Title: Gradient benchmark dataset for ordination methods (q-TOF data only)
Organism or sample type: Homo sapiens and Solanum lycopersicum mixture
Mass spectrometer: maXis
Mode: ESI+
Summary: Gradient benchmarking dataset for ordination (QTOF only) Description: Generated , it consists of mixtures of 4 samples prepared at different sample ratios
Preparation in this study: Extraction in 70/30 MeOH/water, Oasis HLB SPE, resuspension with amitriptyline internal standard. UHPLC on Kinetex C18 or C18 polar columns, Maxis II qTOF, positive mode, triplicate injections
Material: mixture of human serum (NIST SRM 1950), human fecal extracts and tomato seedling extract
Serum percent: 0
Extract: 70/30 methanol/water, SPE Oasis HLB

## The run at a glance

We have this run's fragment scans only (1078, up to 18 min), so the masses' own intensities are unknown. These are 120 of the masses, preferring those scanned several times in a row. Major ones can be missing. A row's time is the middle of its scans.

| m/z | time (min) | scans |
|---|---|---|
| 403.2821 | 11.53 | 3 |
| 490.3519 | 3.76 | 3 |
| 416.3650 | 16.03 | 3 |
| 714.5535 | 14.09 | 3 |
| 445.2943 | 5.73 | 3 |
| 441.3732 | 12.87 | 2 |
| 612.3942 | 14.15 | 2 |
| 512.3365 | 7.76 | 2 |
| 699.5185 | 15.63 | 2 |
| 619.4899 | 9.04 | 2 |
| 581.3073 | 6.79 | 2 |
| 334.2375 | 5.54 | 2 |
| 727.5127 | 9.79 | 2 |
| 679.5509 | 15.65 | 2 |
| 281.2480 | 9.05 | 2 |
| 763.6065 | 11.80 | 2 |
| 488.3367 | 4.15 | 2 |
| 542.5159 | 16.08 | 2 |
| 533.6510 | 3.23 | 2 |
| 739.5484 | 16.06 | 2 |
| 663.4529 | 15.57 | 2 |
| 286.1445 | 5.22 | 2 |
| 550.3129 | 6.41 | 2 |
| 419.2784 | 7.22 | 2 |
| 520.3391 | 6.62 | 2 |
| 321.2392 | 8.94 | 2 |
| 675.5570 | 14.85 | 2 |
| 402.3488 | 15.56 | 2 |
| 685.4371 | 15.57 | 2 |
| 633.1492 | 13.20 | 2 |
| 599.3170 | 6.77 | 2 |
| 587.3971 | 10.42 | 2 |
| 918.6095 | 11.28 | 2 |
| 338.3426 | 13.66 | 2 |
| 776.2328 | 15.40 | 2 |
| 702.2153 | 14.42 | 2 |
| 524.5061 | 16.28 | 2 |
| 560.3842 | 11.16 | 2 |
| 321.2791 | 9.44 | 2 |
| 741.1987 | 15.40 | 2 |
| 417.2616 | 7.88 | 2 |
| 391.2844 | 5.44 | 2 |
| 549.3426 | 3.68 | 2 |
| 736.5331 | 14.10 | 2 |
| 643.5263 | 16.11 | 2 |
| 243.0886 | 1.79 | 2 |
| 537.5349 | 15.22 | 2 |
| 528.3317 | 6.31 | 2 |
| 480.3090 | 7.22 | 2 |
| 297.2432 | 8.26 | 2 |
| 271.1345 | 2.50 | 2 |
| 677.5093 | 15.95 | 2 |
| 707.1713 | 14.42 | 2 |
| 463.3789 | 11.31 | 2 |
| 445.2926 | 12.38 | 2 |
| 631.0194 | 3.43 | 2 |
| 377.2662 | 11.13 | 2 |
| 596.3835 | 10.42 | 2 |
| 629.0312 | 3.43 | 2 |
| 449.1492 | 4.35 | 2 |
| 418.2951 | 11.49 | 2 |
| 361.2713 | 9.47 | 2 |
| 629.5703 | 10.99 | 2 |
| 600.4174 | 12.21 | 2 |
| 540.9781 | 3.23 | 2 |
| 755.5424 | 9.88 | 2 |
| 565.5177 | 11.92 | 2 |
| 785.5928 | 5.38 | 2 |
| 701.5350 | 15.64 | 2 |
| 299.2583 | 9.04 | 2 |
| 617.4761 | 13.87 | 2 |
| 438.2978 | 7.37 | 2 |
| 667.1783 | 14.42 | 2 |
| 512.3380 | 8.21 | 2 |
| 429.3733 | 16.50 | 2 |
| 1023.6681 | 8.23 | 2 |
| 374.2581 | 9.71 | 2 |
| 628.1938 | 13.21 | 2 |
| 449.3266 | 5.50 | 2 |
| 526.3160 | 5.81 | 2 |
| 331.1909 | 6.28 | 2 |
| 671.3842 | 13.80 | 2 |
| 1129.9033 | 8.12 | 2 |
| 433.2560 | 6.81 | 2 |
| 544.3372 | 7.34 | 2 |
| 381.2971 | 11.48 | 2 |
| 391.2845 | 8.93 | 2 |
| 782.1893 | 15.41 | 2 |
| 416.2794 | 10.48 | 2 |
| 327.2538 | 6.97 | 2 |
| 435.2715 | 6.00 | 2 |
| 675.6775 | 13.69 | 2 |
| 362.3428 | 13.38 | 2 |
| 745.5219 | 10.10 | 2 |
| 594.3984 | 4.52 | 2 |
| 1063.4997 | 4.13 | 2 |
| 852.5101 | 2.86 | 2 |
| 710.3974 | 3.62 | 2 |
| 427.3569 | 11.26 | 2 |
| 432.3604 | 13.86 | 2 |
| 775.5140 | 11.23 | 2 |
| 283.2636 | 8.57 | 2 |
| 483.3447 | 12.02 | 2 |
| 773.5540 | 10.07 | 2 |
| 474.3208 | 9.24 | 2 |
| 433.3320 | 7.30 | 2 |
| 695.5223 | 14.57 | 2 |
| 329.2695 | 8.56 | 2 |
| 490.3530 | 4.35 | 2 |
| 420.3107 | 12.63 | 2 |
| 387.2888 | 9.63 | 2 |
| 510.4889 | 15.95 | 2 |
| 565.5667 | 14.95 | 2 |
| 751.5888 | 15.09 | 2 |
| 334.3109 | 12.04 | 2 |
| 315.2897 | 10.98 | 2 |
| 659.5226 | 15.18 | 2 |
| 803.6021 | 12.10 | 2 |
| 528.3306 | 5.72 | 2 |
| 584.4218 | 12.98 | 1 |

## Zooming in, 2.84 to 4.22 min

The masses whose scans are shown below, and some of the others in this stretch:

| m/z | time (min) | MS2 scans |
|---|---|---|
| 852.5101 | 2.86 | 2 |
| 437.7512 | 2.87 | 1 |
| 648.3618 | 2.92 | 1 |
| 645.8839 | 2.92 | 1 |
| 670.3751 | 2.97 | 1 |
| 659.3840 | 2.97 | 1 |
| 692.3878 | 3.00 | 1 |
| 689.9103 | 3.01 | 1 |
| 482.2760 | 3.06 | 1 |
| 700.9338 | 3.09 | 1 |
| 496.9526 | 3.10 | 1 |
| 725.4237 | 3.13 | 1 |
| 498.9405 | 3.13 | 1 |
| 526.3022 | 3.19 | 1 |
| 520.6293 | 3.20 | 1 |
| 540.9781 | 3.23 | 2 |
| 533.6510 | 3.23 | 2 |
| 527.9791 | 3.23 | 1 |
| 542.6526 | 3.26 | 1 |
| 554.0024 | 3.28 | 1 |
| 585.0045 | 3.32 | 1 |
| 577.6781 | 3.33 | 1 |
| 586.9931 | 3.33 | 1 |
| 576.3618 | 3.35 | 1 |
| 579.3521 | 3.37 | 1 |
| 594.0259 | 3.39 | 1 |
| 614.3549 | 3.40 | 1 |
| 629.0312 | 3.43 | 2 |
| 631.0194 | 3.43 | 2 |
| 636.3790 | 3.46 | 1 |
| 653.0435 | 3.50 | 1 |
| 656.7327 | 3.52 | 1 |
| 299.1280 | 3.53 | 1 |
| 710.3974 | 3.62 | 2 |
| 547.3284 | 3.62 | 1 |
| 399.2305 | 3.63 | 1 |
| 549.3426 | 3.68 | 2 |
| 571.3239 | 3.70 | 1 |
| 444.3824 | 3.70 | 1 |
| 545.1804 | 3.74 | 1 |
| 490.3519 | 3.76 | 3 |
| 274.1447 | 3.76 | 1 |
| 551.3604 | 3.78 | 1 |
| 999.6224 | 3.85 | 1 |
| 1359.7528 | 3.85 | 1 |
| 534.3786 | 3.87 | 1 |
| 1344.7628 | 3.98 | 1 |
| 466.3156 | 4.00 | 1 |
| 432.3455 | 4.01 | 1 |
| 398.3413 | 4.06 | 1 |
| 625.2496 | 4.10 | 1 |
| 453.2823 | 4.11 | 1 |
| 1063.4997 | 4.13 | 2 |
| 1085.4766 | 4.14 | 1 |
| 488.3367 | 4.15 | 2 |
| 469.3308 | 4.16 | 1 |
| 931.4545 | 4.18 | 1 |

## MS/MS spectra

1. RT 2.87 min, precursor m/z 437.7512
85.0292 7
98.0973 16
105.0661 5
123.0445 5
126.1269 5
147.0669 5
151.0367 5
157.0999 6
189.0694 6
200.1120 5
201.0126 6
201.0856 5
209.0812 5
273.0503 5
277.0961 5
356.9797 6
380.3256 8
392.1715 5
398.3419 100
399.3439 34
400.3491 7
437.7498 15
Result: Fragments with one fitting formula: 105.0661 C3H9N2O2+, 98.0973 C6H12N+, 85.0292 C4H5O2+.

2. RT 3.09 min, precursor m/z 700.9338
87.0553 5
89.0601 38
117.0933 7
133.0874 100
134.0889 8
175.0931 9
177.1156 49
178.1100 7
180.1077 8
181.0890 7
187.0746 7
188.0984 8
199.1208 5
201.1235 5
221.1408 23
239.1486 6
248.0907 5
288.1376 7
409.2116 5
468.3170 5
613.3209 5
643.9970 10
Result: Fragments with one fitting formula: 133.0874 C6H13O3+, 89.0601 C4H9O2+, 87.0553 C3H7N2O+. Commonly read as 133.0874 (polyethylene glycol unit), 89.0601 (polyethylene glycol unit), though other structures fit.

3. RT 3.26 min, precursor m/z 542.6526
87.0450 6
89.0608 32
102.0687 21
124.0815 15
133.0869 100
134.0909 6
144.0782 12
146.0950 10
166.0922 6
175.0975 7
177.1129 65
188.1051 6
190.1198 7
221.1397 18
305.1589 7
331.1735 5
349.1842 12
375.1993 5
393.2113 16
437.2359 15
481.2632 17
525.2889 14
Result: Fragments with one fitting formula: 89.0608 C4H9O2+, 87.0450 C4H7O2+. Commonly read as 89.0608 (polyethylene glycol unit), though other structures fit.

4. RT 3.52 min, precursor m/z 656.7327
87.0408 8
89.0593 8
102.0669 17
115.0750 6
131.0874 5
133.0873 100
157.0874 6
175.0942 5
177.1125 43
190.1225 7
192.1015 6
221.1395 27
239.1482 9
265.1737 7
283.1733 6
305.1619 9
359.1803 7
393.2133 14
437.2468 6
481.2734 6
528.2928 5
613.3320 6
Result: Fragments with one fitting formula: 157.0874 C8H13O3+, 133.0873 C6H13O3+, 89.0593 C4H9O2+. Commonly read as 133.0873 (polyethylene glycol unit), though other structures fit.

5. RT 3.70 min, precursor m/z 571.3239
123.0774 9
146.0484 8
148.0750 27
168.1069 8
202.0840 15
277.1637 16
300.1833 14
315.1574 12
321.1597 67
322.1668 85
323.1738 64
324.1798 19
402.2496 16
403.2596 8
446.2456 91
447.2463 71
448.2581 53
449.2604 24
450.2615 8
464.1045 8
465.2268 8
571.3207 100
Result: Not annotated.

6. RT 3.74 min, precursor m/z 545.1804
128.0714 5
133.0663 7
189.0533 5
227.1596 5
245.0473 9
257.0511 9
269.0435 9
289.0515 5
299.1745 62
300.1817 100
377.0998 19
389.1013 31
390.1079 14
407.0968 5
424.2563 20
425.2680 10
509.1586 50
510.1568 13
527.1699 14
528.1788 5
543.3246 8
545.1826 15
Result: Ranked ion formulas (unconfirmed): C23H33N2O11S+ 0.17.

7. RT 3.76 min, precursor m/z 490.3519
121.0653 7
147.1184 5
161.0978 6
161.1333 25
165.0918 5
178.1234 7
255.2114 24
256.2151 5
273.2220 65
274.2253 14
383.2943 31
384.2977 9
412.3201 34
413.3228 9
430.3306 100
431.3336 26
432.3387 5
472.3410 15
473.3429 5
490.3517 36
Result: The ion is C29H48NO5+. Class: Steroids and steroid derivatives.
Peak formulas, by exact mass:
  121.0653 C8H9O+
  147.1184 C11H15+
  161.0978 C11H13O+
  161.1333 C12H17+
  165.0918 C10H13O2+
  178.1234 C11H16NO+
  255.2114 C19H27+
  273.2220 C19H29O+
  383.2943 C26H39O2+
  490.3517 C29H48NO5+ (precursor)

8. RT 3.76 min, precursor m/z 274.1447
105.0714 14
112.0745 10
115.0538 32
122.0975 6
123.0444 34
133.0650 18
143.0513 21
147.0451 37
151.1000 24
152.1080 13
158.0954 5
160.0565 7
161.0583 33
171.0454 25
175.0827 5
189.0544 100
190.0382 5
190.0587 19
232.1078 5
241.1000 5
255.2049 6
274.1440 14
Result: The ion is C16H20NO3+.
Peak formulas, by exact mass:
  105.0714 C8H9+
  115.0538 C9H7+
  122.0975 C8H12N+
  123.0444 C7H7O2+
  133.0650 C9H9O+
  147.0451 C9H7O2+
  151.1000 C9H13NO+•
  152.1080 C9H14NO+
  171.0454 C11H7O2+
  274.1440 C16H20NO3+ (precursor)

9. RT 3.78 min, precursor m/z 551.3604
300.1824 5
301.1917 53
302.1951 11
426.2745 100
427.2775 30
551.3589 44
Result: Best ion formula, uncertain: C32H47N4O4+.

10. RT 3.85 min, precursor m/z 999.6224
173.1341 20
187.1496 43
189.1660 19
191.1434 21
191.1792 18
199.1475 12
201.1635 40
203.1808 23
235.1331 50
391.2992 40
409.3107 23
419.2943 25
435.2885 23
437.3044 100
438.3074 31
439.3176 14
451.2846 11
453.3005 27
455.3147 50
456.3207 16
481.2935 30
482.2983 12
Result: Fragments with one fitting formula: 173.1341 C13H17+.

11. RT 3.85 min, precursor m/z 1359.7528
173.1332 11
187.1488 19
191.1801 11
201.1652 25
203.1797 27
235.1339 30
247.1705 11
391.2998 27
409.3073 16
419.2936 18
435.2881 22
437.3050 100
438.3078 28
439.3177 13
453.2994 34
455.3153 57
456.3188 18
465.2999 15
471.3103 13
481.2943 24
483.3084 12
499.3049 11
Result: Likely Coreanoside F1, CC1CCC2(C(=O)OC3OC(CO)C(O)C(O)C3O)CCC3(C)C(=CCC4C5(C)CC(O)C(O)C(C)(C(=O)OC6C(O)CC7(C)C(CCC8(C)C7CC=C7C9C(C(=O)OC%10OC(CO)C(O)C(O)C%10O)(CCC(C)C9(C)O)CCC78C)C6(CO)C(=O)O)C5CCC43C)C2C1(C)O or a close isomer (C72H110O24, [M+H]+).
Candidates for C72H110O24 [M+H]+, with the chance of each:
  Coreanoside F1, CC1CCC2(C(=O)OC3OC(CO)C(O)C(O)C3O)CCC3(C)C(=CCC4C5(C)CC(O)C(O)C(C)(C(=O)OC6C(O)CC7(C)C(CCC8(C)C7CC=C7C9C(C(=O)OC%10OC(CO)C(O)C(O)C%10O)(CCC(C)C9(C)O)CCC78C)C6(CO)C(=O)O)C5CCC43C)C2C1(C)O 26%
  CC1(C)CCC2(C(=O)OC3OC(CO)C(O)C(O)C3O)CCC3(C)C(=CCC4C5(C)CC(O)C(O)C(C)(C(=O)OC6C(O)CC7(C)C(CCC8(C)C7CC=C7C9C(O)C(C)(C)CCC9(C(=O)OC9OC(CO)C(O)C(O)C9O)CCC78C)C6(CO)C(=O)O)C5CCC43C)C2C1O 7%
  other 67%
Peak formulas, by exact mass:
  173.1332 C13H17+
  187.1488 C14H19+
  191.1801 C14H23+
  201.1652 C15H21+
  203.1797 C15H23+
  235.1339 C14H19O3+
  247.1705 C16H23O2+
  391.2998 C28H39O+
  437.3050 C29H41O3+
  455.3153 C29H43O4+
  465.2999 C30H41O4+
  481.2943 C37H37+
  483.3084 C37H39+

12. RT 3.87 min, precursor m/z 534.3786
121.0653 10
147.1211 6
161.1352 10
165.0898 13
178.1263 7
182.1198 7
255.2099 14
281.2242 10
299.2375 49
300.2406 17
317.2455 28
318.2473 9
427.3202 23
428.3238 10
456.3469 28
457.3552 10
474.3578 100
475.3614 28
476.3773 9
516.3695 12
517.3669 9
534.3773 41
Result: The ion is C31H52NO6+. Class: Steroids and steroid derivatives. A better scan would help confirm this.
Peak formulas, by exact mass:
  121.0653 C8H9O+
  182.1198 C10H16NO2+
  299.2375 C21H31O+
  457.3552 C26H49O6+ loss of C5H3N
  474.3578 C29H48NO4+ loss of C2H4O2
  476.3773 C29H50NO4+ loss of C2H2O2
  516.3695 C31H50NO5+ loss of H2O
  534.3773 C31H52NO6+ (precursor)

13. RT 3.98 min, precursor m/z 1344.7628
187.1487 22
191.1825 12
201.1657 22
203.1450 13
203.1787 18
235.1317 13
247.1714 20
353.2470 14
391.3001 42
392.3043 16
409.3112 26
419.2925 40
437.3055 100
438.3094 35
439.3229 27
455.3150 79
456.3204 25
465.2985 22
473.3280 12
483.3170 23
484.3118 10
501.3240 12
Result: Ion C72H111O23+, likely [M+H]+ of C72H110O23; structure open. The selected precursor is its M+1 isotope peak.

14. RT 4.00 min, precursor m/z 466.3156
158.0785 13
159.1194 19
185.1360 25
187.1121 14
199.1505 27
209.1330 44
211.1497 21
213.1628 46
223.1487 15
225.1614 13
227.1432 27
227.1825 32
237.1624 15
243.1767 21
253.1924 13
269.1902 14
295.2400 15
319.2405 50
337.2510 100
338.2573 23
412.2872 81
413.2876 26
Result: The ion is C26H44NO6+. A better scan would help confirm this.

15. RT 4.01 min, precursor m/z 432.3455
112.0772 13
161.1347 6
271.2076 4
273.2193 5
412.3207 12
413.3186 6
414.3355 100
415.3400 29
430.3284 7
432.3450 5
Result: The ion is C27H46NO3+. A better scan would help confirm this.

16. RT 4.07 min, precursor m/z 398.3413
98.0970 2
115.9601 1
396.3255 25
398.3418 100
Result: The ion is C27H44NO+. A better scan would help confirm this.

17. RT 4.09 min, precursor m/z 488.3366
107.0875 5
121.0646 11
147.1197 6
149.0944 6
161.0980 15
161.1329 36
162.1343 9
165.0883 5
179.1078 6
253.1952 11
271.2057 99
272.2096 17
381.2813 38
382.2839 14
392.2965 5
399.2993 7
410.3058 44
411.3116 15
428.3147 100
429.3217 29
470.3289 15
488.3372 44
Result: Ion C29H46NO5+, likely [M+H]+ of C29H45NO5; structure open. Class: Steroids and steroid derivatives.
Peak formulas, by exact mass:
  121.0646 C8H9O+
  161.0980 C11H13O+
  161.1329 C12H17+
  179.1078 C11H15O2+
  253.1952 C19H25+
  271.2057 C19H27O+
  381.2813 C26H37O2+
  392.2965 C27H38NO+
  410.3058 C27H40NO2+ loss of C2H6O3
  470.3289 C29H44NO4+ loss of H2O
  488.3372 C29H46NO5+ (precursor)

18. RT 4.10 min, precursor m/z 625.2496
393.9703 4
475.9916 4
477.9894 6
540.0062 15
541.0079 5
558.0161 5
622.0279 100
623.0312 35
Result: Best ion formula, uncertain: C36H37N2O8+. Some main peaks are unassigned, so the spectrum may be mixed.

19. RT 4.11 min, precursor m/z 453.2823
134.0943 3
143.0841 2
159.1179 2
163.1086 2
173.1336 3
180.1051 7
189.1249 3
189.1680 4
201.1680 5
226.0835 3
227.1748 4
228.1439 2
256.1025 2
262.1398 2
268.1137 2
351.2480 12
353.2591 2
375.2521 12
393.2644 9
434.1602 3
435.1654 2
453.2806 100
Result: Mass differences fit C2H4O2 to 393.2644. Fragments with one fitting formula: 173.1336 C13H17+, 163.1086 C6H15N2O3+, 159.1179 C12H15+.

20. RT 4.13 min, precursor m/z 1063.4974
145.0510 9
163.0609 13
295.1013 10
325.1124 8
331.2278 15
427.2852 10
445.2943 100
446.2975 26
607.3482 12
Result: Ion C50H79O24+, likely [M+H]+ of C50H78O24; structure open. Class: Steroids and steroid derivatives.
Peak formulas, by exact mass:
  145.0510 C6H9O4+
  163.0609 C6H11O5+
  331.2278 C21H31O3+
  427.2852 C27H39O4+
  445.2943 C34H37+
  607.3482 C33H51O10+

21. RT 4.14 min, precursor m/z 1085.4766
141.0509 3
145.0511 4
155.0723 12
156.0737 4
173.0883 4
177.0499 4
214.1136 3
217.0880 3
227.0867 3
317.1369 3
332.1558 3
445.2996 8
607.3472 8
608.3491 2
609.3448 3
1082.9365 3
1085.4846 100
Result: Comes out with scan 20, and the two masses fit one molecule, C50H78O24, as [M+H]+ there and [M+Na]+ here. That would make the ion C50H78NaO24+.

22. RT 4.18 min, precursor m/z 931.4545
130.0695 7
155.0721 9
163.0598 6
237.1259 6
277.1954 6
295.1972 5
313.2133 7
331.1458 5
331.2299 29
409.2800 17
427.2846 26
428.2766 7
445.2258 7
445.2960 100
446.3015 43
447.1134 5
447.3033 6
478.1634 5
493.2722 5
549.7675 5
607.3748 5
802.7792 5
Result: Tentatively CC1CCC2(OC1)OC1CC3C4CCC5CC(OC6OC(CO)C(OC7OC(CO)C(O)C(O)C7OC7OC(CO)C(O)C(O)C7O)C(O)C6O)C(O)CC5(C)C4=CC(=O)C3(C)C1C2C or a related isomer (C45H70O20, [M+H]+). Class: Steroids and steroid derivatives.
Peak formulas, by exact mass:
  155.0721 C8H11O3+
  277.1954 C21H25+
  331.2299 C21H31O3+
  409.2800 C20H41O8+
  427.2846 C27H39O4+
  445.2258 C25H33O7+
  445.2960 C27H41O5+
  447.1134 C18H23O13+
  607.3748 C30H55O12+

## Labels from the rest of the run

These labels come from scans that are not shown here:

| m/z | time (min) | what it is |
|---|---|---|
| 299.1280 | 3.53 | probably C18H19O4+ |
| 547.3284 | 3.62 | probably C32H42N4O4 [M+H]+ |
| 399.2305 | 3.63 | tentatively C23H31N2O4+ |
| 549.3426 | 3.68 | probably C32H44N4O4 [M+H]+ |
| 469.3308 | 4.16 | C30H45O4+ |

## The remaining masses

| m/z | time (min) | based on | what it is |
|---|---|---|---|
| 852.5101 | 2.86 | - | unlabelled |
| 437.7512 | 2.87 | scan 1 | unlabelled |
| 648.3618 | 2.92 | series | probably an ethoxylated polymer, one of a series 44.026 Da apart in neutral mass |
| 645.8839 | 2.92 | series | probably an ethoxylated polymer, one of a series 44.026 Da apart in neutral mass |
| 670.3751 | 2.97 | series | probably an ethoxylated polymer, one of a series 44.026 Da apart in neutral mass |
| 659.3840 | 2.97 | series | probably an ethoxylated polymer, one of a series 44.026 Da apart in neutral mass |
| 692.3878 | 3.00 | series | probably an ethoxylated polymer, one of a series 44.026 Da apart in neutral mass |
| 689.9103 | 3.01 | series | probably an ethoxylated polymer, one of a series 44.026 Da apart in neutral mass |
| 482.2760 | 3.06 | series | probably an ethoxylated polymer, one of a series 44.026 Da apart in neutral mass |
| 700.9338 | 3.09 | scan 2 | unlabelled |
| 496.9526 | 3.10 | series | probably an ethoxylated polymer, one of a series 44.026 Da apart in neutral mass |
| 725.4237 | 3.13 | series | probably an ethoxylated polymer, one of a series 44.026 Da apart in neutral mass |
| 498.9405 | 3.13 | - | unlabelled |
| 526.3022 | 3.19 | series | probably an ethoxylated polymer, one of a series 44.026 Da apart in neutral mass |
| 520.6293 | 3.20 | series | probably an ethoxylated polymer, one of a series 44.026 Da apart in neutral mass |
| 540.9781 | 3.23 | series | probably an ethoxylated polymer, one of a series 44.026 Da apart in neutral mass |
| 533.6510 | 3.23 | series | probably an ethoxylated polymer, one of a series 44.026 Da apart in neutral mass |
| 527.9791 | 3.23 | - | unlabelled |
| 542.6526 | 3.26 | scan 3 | unlabelled |
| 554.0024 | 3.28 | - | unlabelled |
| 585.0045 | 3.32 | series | probably an ethoxylated polymer, one of a series 44.026 Da apart in neutral mass |
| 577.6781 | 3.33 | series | probably an ethoxylated polymer, one of a series 44.026 Da apart in neutral mass |
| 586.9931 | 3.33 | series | probably an ethoxylated polymer, one of a series 44.026 Da apart in neutral mass |
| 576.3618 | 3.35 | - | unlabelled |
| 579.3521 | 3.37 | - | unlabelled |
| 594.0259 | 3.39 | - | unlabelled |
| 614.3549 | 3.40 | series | probably an ethoxylated polymer, one of a series 44.026 Da apart in neutral mass |
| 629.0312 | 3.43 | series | probably an ethoxylated polymer, one of a series 44.026 Da apart in neutral mass |
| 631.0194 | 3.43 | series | probably an ethoxylated polymer, one of a series 44.026 Da apart in neutral mass |
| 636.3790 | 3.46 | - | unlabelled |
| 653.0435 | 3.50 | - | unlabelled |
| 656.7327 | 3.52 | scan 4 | unlabelled |
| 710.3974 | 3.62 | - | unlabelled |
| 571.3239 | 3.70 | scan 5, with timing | probably [M+Na]+ of the molecule that gives 549.3426 (C32H44N4O4) |
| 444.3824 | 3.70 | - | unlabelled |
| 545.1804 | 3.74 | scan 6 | unlabelled |
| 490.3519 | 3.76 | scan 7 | C29H48NO5+ |
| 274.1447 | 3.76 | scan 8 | C16H20NO3+ |
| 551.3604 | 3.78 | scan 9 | tentatively C32H47N4O4+ |
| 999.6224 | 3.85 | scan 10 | unlabelled |
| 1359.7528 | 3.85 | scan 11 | likely Coreanoside F1 or an isomer, C72H110O24 [M+H]+ |
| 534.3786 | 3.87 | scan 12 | probably C31H52NO6+ |
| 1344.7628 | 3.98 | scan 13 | perhaps an isotope peak of C72H111O23+ |
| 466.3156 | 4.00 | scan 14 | probably C26H44NO6+ |
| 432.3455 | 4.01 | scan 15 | probably C27H46NO3+ |
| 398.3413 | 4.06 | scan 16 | probably C27H44NO+ |
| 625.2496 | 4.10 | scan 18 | tentatively C36H37N2O8+ (the spectrum may be mixed) |
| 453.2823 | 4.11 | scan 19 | unlabelled |
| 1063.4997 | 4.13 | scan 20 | probably C50H78O24 [M+H]+ |
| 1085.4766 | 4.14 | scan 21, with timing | probably [M+Na]+ of the molecule that gives 1063.4997 (C50H78O24) |
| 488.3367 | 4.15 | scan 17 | probably C29H45NO5 [M+H]+ |
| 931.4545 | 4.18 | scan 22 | tentatively CC1CCC2(OC1)OC1CC3C4CCC5CC(OC6OC(CO)C(OC7OC(CO)C(O)C(O)C7OC7OC(CO)C(O)C(O)C7O)C(O)C6O)C(O)CC5(C)C4=CC(=O)C3(C)C1C2C or an isomer, C45H70O20 [M+H]+ |

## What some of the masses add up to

- At 3.68 min, 2 masses probably come from one molecule, C32H44N4O4: 549.3426 [M+H]+ and 571.3239 [M+Na]+.
- At 4.13 min, 2 masses probably come from one molecule, C50H78O24: 1063.4997 [M+H]+ and 1085.4766 [M+Na]+.